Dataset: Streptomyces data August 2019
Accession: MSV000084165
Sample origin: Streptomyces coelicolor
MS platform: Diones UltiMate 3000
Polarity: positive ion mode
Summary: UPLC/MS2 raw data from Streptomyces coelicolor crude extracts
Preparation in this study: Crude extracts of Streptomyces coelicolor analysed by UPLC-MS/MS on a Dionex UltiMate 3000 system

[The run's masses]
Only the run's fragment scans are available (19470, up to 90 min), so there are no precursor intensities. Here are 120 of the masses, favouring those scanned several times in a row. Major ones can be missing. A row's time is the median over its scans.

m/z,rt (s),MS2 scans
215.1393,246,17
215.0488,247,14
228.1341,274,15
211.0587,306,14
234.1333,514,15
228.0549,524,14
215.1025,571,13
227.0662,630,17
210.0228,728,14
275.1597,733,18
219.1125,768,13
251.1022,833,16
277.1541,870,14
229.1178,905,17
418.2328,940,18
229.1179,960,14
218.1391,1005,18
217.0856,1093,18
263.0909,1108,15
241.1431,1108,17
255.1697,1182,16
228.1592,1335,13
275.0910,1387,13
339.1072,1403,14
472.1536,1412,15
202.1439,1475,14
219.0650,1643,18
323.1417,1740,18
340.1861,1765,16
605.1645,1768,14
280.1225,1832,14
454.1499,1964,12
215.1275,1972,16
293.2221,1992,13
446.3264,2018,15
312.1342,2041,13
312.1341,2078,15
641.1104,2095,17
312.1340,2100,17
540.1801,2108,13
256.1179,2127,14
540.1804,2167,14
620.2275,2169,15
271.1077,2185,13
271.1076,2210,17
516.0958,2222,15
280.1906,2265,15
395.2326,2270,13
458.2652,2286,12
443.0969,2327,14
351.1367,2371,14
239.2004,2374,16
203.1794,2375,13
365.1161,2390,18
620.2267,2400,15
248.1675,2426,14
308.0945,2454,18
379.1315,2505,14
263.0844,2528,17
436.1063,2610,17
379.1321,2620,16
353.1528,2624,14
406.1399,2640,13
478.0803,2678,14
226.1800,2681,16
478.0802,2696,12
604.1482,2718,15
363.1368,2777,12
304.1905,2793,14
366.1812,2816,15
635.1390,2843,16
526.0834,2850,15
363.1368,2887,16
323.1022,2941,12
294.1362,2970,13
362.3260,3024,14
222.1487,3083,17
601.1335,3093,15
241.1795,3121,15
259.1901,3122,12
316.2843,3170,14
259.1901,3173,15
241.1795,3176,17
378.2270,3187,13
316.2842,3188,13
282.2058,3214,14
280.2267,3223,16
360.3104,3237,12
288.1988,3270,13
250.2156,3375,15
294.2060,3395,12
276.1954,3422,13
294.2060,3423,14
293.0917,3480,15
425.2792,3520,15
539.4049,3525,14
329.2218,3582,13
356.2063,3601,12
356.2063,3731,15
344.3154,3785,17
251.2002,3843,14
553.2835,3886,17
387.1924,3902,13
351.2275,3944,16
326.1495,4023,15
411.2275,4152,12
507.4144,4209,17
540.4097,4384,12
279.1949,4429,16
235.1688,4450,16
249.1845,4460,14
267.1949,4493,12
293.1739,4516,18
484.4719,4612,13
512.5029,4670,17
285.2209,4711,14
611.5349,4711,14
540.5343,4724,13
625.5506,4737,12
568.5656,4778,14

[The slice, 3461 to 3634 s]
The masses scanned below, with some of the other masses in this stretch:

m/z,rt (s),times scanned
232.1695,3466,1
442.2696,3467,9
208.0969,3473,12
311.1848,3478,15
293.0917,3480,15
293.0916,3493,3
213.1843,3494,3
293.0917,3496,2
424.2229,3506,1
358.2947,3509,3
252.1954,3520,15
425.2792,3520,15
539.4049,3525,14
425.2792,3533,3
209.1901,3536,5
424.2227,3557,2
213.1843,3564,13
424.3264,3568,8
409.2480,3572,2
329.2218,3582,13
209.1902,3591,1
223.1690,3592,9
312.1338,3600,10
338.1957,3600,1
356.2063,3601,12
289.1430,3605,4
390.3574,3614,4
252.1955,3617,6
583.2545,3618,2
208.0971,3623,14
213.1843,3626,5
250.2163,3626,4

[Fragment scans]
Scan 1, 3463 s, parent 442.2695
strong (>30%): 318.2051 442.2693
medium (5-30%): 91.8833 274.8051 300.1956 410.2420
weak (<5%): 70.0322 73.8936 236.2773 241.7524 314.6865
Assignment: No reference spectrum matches. Candidate ion formulas, none certain: C25H36N3O4+, score 0.13. Losses from the precursor: CH4O to 410.2420.

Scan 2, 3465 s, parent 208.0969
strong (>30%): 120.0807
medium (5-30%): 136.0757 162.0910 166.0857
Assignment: N-acetylphenylalanine, C11H13NO3, [M+H]+, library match (level 2). SMILES CC(=O)NC(Cc1ccccc1)C(=O)O.
Assigned peaks:
  120.0807 C8H10N+ phenylalanine immonium
  162.0910 C10H12NO+ loss of CH2O2
  166.0857 C9H12NO2+ loss of C2H2O

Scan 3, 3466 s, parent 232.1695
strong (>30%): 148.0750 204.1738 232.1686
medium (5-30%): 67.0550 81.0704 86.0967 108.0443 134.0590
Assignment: Composition C15H22NO+; not identified further. (p = 1.00).
Assigned peaks:
  67.0550 C5H7+
  81.0704 C6H9+
  86.0967 C5H12N+
  108.0443 C6H6NO+
  134.0590 C8H8NO+ loss of C7H14
  148.0750 C9H10NO+ loss of C6H12
  204.1738 C14H22N+ loss of CO
  232.1686 precursor

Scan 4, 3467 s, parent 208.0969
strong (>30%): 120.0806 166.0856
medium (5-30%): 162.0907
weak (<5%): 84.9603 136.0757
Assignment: C11H13NO3, seen as [M+H]+. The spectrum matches N-acetylphenylalanine, CC(=O)NC(Cc1ccccc1)C(=O)O (MSI level 2). Regioisomers cannot be ruled out by MS2.
Assigned peaks:
  120.0806 C8H10N+ phenylalanine immonium
  162.0907 C10H12NO+ loss of CH2O2
  166.0856 C9H12NO2+ loss of C2H2O

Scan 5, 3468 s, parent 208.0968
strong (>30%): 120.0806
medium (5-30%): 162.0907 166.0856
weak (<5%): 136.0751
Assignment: Putatively N-acetylphenylalanine (C11H13NO3, [M+H]+): CC(=O)NC(Cc1ccccc1)C(=O)O.
Assigned peaks:
  120.0806 C8H10N+ phenylalanine immonium
  162.0907 C10H12NO+ loss of CH2O2
  166.0856 C9H12NO2+ loss of C2H2O

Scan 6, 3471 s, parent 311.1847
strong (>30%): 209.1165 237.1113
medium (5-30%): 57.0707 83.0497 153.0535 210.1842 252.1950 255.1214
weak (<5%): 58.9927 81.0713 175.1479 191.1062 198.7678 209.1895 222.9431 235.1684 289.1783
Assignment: C17H27O5+; most likely C17H26O5 as [M+H]+. No structure assigned. (p = 0.80).
Assigned peaks:
  57.0707 C4H9+
  83.0497 C5H7O+
  153.0535 C8H9O3+
  175.1479 C13H19+
  191.1062 C12H15O2+
  209.1165 C12H17O3+
  209.1895 C14H25O+
  237.1113 C13H17O4+ loss of C4H10O
  255.1214 C13H19O5+ loss of C4H8

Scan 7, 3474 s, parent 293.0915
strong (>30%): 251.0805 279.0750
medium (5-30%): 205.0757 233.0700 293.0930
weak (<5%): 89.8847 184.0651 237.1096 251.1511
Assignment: C17H13N2O3+; most likely C17H12N2O3 as [M+H]+. No structure assigned. (p = 0.99).
Structure candidates for C17H12N2O3 [M+H]+, most likely first:
  methyl 1-(furan-3-yl)-9H-pyrido[3,4-b]indole-3-carboxylate, COC(=O)c1cc2c([nH]c3ccccc32)c(-c2ccoc2)n1: 38%
  methyl 1-(furan-2-yl)-9H-pyrido[3,4-b]indole-3-carboxylate, COC(=O)c1cc2c([nH]c3ccccc32)c(-c2ccco2)n1: 21%
  something else: 41%
Assigned peaks:
  205.0757 C14H9N2+ loss of C3H4O3
  233.0700 C15H9N2O+ loss of C2H4O2
  251.0805 C15H11N2O2+ loss of C2H2O
  279.0750 C16H11N2O3+ loss of CH2
  293.0930 precursor

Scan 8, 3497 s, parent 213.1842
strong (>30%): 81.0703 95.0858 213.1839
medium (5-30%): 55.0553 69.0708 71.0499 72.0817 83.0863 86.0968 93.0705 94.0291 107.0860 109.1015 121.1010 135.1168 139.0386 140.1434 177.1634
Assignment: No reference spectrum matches. Formula: undetermined. Losses from the precursor: 2 H2O to 177.1634. Low-mass fragments fit 140.1434 C9H18N+, 109.1015 C8H13+, 95.0858 C7H11+, 83.0863 C6H11+, 81.0703 C6H9+, 71.0499 C4H7O+.

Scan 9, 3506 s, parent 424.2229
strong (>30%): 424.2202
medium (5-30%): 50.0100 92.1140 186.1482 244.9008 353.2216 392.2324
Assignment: Best ion formula, uncertain: C24H30N3O4+.

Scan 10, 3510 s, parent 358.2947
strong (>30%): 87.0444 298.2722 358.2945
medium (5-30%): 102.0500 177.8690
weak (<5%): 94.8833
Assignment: Composition C20H40NO4+; not identified further. (p = 0.98).
Assigned peaks:
  87.0444 C4H7O2+
  298.2722 C18H36NO2+ loss of C2H4O2
  358.2945 precursor

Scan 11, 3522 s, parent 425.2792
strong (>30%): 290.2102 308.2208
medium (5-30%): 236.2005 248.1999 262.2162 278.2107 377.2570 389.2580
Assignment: C26H37N2O3+; most likely C26H36N2O3 as [M+H]+. No structure assigned. (p = 0.90).
Assigned peaks:
  236.2005 C15H26NO+
  248.1999 C16H26NO+
  262.2162 C17H28NO+
  278.2107 C17H28NO2+
  290.2102 C18H28NO2+
  308.2208 C18H30NO3+
  377.2570 C25H33N2O+ loss of CH4O2
  389.2580 C26H33N2O+ loss of 2 H2O

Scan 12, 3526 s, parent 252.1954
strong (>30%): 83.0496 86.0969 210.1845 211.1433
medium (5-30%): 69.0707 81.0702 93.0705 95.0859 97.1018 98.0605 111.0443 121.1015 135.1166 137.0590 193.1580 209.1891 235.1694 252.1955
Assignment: Composition C15H26NO2+; not identified further. (p = 1.00).
Assigned peaks:
  69.0707 C5H9+
  81.0702 C6H9+
  83.0496 C5H7O+
  86.0969 C5H12N+
  93.0705 C7H9+
  95.0859 C7H11+
  97.1018 C7H13+
  98.0605 C5H8NO+
  111.0443 C6H7O2+
  121.1015 C9H13+
  135.1166 C10H15+
  137.0590 C8H9O2+
  193.1580 C13H21O+ loss of C2H5NO
  209.1891 C14H25O+ loss of HNCO
  210.1845 C13H24NO+ loss of C2H2O
  235.1694 C15H23O2+ loss of NH3
  252.1955 precursor

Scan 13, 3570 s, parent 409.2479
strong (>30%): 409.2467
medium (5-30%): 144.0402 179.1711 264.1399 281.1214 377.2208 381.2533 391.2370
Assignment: Best ion formula, uncertain: C25H33N2O3+. (p = 0.73).
Assigned peaks:
  377.2208 C24H29N2O2+ loss of CH4O
  381.2533 C24H33N2O2+ loss of CO
  391.2370 C25H31N2O2+ loss of H2O
  409.2467 precursor

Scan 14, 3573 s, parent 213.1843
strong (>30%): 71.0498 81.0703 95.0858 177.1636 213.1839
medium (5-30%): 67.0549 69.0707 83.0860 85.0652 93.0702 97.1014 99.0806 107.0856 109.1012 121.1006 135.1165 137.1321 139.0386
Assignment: C13H25O2+; most likely C13H24O2 as [M+H]+. No structure assigned. (p = 0.91).
Assigned peaks:
  67.0549 C5H7+
  69.0707 C5H9+
  71.0498 C4H7O+
  81.0703 C6H9+
  83.0860 C6H11+
  85.0652 C5H9O+
  93.0702 C7H9+
  95.0858 C7H11+
  97.1014 C7H13+
  99.0806 C6H11O+
  107.0856 C8H11+
  109.1012 C8H13+
  135.1165 C10H15+
  137.1321 C10H17+ loss of C3H8O2
  177.1636 C13H21+ loss of 2 H2O
  213.1839 precursor

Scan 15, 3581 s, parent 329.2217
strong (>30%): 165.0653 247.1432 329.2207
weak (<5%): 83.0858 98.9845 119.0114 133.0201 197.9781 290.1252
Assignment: Best ion formula, uncertain: C20H29N2O2+. This scan alone may not settle the call. (p = 0.68).
Structure candidates for C20H28N2O2 [M+H]+, most likely first:
  1-N,4-N-dicyclohexylbenzene-1,4-dicarboxamide, O=C(NC1CCCCC1)c1ccc(C(=O)NC2CCCCC2)cc1: 8%
  4-N,4-N-dicyclohexylbenzene-1,4-dicarboxamide, NC(=O)c1ccc(C(=O)N(C2CCCCC2)C2CCCCC2)cc1: 6%
  something else: 86%
Assigned peaks:
  83.0858 C6H11+
  165.0653 C8H9N2O2+
  247.1432 C14H19N2O2+ loss of C6H10
  329.2207 precursor

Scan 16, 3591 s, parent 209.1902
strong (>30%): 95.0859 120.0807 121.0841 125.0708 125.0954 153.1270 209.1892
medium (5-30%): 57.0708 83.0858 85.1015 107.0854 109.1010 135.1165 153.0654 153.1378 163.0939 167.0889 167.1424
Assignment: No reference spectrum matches. Formula: undetermined. Losses from the precursor: C3H6 to 167.1424, C4H8 to 153.1270. Low-mass fragments fit 135.1165 C10H15+, 109.1010 C8H13+, 107.0854 C8H11+, 95.0859 C7H11+, 85.1015 C6H13+, 83.0858 C6H11+, 57.0708 C4H9+.

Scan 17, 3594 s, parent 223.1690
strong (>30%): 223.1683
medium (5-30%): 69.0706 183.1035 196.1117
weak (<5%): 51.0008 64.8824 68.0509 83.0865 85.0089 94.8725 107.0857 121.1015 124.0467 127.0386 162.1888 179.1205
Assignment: Composition C14H23O2+; not identified further. This scan alone may not settle the call.

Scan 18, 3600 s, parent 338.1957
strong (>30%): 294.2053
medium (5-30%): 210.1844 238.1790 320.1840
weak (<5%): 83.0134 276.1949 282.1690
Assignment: Composition C18H28NO5+; not identified further. (p = 1.00).
Assigned peaks:
  210.1844 C13H24NO+
  238.1790 C14H24NO2+
  294.2053 C17H28NO3+ loss of CO2
  320.1840 C18H26NO4+ loss of H2O

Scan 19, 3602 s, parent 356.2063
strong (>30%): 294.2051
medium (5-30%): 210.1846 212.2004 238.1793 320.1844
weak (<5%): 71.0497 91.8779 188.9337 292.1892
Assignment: C18H30NO6+; most likely C18H29NO6 as [M+H]+. No structure assigned. (p = 0.79).
Assigned peaks:
  210.1846 C13H24NO+
  212.2004 C13H26NO+
  238.1793 C14H24NO2+
  292.1892 C17H26NO3+ loss of CH2O2 + H2O
  294.2051 C17H28NO3+ loss of CH2O3
  320.1844 C18H26NO4+ loss of 2 H2O

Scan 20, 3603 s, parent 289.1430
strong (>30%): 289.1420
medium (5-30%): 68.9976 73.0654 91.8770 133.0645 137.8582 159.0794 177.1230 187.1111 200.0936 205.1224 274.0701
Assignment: Composition C17H21O4+; not identified further. (p = 0.99).
Assigned peaks:
  68.9976 C3HO2+
  73.0654 C4H9O+
  133.0645 C9H9O+
  159.0794 C11H11O+
  187.1111 C13H15O+
  205.1224 C13H17O2+ loss of C4H4O2
  289.1420 precursor

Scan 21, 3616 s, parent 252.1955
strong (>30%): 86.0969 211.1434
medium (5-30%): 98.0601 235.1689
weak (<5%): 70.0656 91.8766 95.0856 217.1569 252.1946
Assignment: Composition C15H26NO2+; not identified further. Some main peaks are unassigned, so the spectrum may be mixed.

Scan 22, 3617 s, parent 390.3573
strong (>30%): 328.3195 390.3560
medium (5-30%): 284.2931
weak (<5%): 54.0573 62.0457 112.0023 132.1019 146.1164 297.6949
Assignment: Best ion formula, uncertain: C22H48NO4+. (p = 0.60).
Structure candidates for C22H47NO4 [M+H]+, most likely first:
  CCCCCCCCCCCCCCN(CCOCCO)CCOCCO: 26%
  something else: 74%
Assigned peaks:
  132.1019 C6H14NO2+
  284.2931 C18H38NO+
  328.3195 C20H42NO2+ loss of C2H6O2
  390.3560 precursor

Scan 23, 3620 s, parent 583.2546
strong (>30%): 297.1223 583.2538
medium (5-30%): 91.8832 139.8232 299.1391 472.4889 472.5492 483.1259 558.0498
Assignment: Best ion formula, uncertain: C33H35N4O6+. (p = 0.83).
Structure candidates for C33H34N4O6 [M+H]+, most likely first:
  C=CC1=C(C)C(=O)NC1=Cc1[nH]c(Cc2[nH]c3c(c2CCC(=O)O)C(C)C2=C(C=C)C(=O)NC2=C3)c(CCC(=O)O)c1C: 7%
  C=CC1=NC(=Cc2[nH]c(C=c3[nH]c(=CC4=NCC(C)=C4C=O)c(C)c3CCC(=O)O)c(CCC(=O)O)c2C)C(C)=C1C=O: 5%
  COc1cn2c(c(Cc3c4n(cc(OC)c3=O)-c3c(ccnc3CC(C)C)C4O)c1=O)C(=O)c1ccnc(CC(C)C)c1-2 (in silico): 4%
  something else: 84%
Assigned peaks:
  297.1223 C17H17N2O3+
  299.1391 C17H19N2O3+
  483.1259 C26H19N4O6+
  583.2538 precursor

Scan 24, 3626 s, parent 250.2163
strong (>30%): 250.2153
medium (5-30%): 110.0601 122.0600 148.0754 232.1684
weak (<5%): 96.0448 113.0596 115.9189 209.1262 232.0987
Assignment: Best ion formula, uncertain: C16H28NO+. This scan alone may not settle the call.

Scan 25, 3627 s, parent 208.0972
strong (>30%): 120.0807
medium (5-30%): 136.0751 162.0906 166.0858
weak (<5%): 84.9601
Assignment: Level 2: N-acetylphenylalanine | C11H13NO3 | [M+H]+ | CC(=O)NC(Cc1ccccc1)C(=O)O.
Assigned peaks:
  120.0807 C8H10N+ phenylalanine immonium
  162.0906 C10H12NO+ loss of CH2O2
  166.0858 C9H12NO2+ loss of C2H2O

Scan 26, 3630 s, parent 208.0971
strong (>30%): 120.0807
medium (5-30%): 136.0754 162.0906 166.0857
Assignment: C11H13NO3, seen as [M+H]+. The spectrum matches N-acetylphenylalanine, CC(=O)NC(Cc1ccccc1)C(=O)O (MSI level 2).
Assigned peaks:
  120.0807 C8H10N+ phenylalanine immonium
  162.0906 C10H12NO+ loss of CH2O2
  166.0857 C9H12NO2+ loss of C2H2O

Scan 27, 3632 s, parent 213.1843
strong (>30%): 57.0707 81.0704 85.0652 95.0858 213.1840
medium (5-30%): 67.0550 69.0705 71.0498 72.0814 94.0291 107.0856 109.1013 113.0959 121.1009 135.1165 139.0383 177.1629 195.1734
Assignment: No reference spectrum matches. Formula: undetermined. Losses from the precursor: H2O to 195.1734, 2 H2O to 177.1629. Low-mass fragments fit 109.1013 C8H13+, 95.0858 C7H11+, 85.0652 C5H9O+, 81.0704 C6H9+, 71.0498 C4H7O+, 69.0705 C5H9+, 67.0550 C5H7+, 57.0707 C4H9+.

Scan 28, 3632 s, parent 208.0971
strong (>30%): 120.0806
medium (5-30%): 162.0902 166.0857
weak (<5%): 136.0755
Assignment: Neutral formula C11H13NO3 ([M+H]+); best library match N-acetylphenylalanine, SMILES CC(=O)NC(Cc1ccccc1)C(=O)O.
Assigned peaks:
  120.0806 C8H10N+ phenylalanine immonium
  162.0902 C10H12NO+ loss of CH2O2
  166.0857 C9H12NO2+ loss of C2H2O

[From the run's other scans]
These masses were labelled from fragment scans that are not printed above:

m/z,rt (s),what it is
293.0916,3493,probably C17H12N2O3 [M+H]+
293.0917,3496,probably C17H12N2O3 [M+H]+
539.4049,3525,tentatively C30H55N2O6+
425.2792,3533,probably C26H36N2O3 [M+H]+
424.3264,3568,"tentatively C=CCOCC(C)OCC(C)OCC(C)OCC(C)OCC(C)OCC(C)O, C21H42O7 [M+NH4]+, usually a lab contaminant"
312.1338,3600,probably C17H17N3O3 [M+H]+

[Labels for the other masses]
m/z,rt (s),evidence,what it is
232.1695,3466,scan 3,C15H22NO+
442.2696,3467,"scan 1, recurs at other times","unknown (perhaps background, or a peak's tail)"
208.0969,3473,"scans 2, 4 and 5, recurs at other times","putatively N-acetylphenylalanine, C11H13NO3 [M+H]+ (perhaps background, or a peak's tail)"
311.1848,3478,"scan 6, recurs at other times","probably C17H26O5 [M+H]+ (perhaps background, or a peak's tail)"
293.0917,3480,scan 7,probably C17H12N2O3 [M+H]+
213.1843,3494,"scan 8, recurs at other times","unknown (perhaps background, or a peak's tail)"
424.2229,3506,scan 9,tentatively C24H30N3O4+
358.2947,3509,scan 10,C20H40NO4+
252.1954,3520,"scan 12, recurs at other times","C15H26NO2+ (perhaps background, or a peak's tail)"
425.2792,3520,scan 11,probably C26H36N2O3 [M+H]+
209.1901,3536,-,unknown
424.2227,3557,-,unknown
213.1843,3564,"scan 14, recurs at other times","probably C13H24O2 [M+H]+ (perhaps background, or a peak's tail)"
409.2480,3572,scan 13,tentatively C25H33N2O3+
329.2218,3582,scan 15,tentatively C20H29N2O2+
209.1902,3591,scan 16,unknown
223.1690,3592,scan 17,probably C14H23O2+
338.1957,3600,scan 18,C18H28NO5+
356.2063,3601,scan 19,probably C18H29NO6 [M+H]+
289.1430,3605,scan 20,C17H21O4+
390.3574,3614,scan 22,tentatively C22H48NO4+
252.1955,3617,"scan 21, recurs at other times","probably C15H26NO2+ (the spectrum may be mixed) (perhaps background, or a peak's tail)"
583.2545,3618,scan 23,tentatively C33H35N4O6+
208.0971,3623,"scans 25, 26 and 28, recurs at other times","putatively N-acetylphenylalanine, C11H13NO3 [M+H]+ (perhaps background, or a peak's tail)"
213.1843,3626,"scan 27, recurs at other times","unknown (perhaps background, or a peak's tail)"
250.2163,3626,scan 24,tentatively C16H28NO+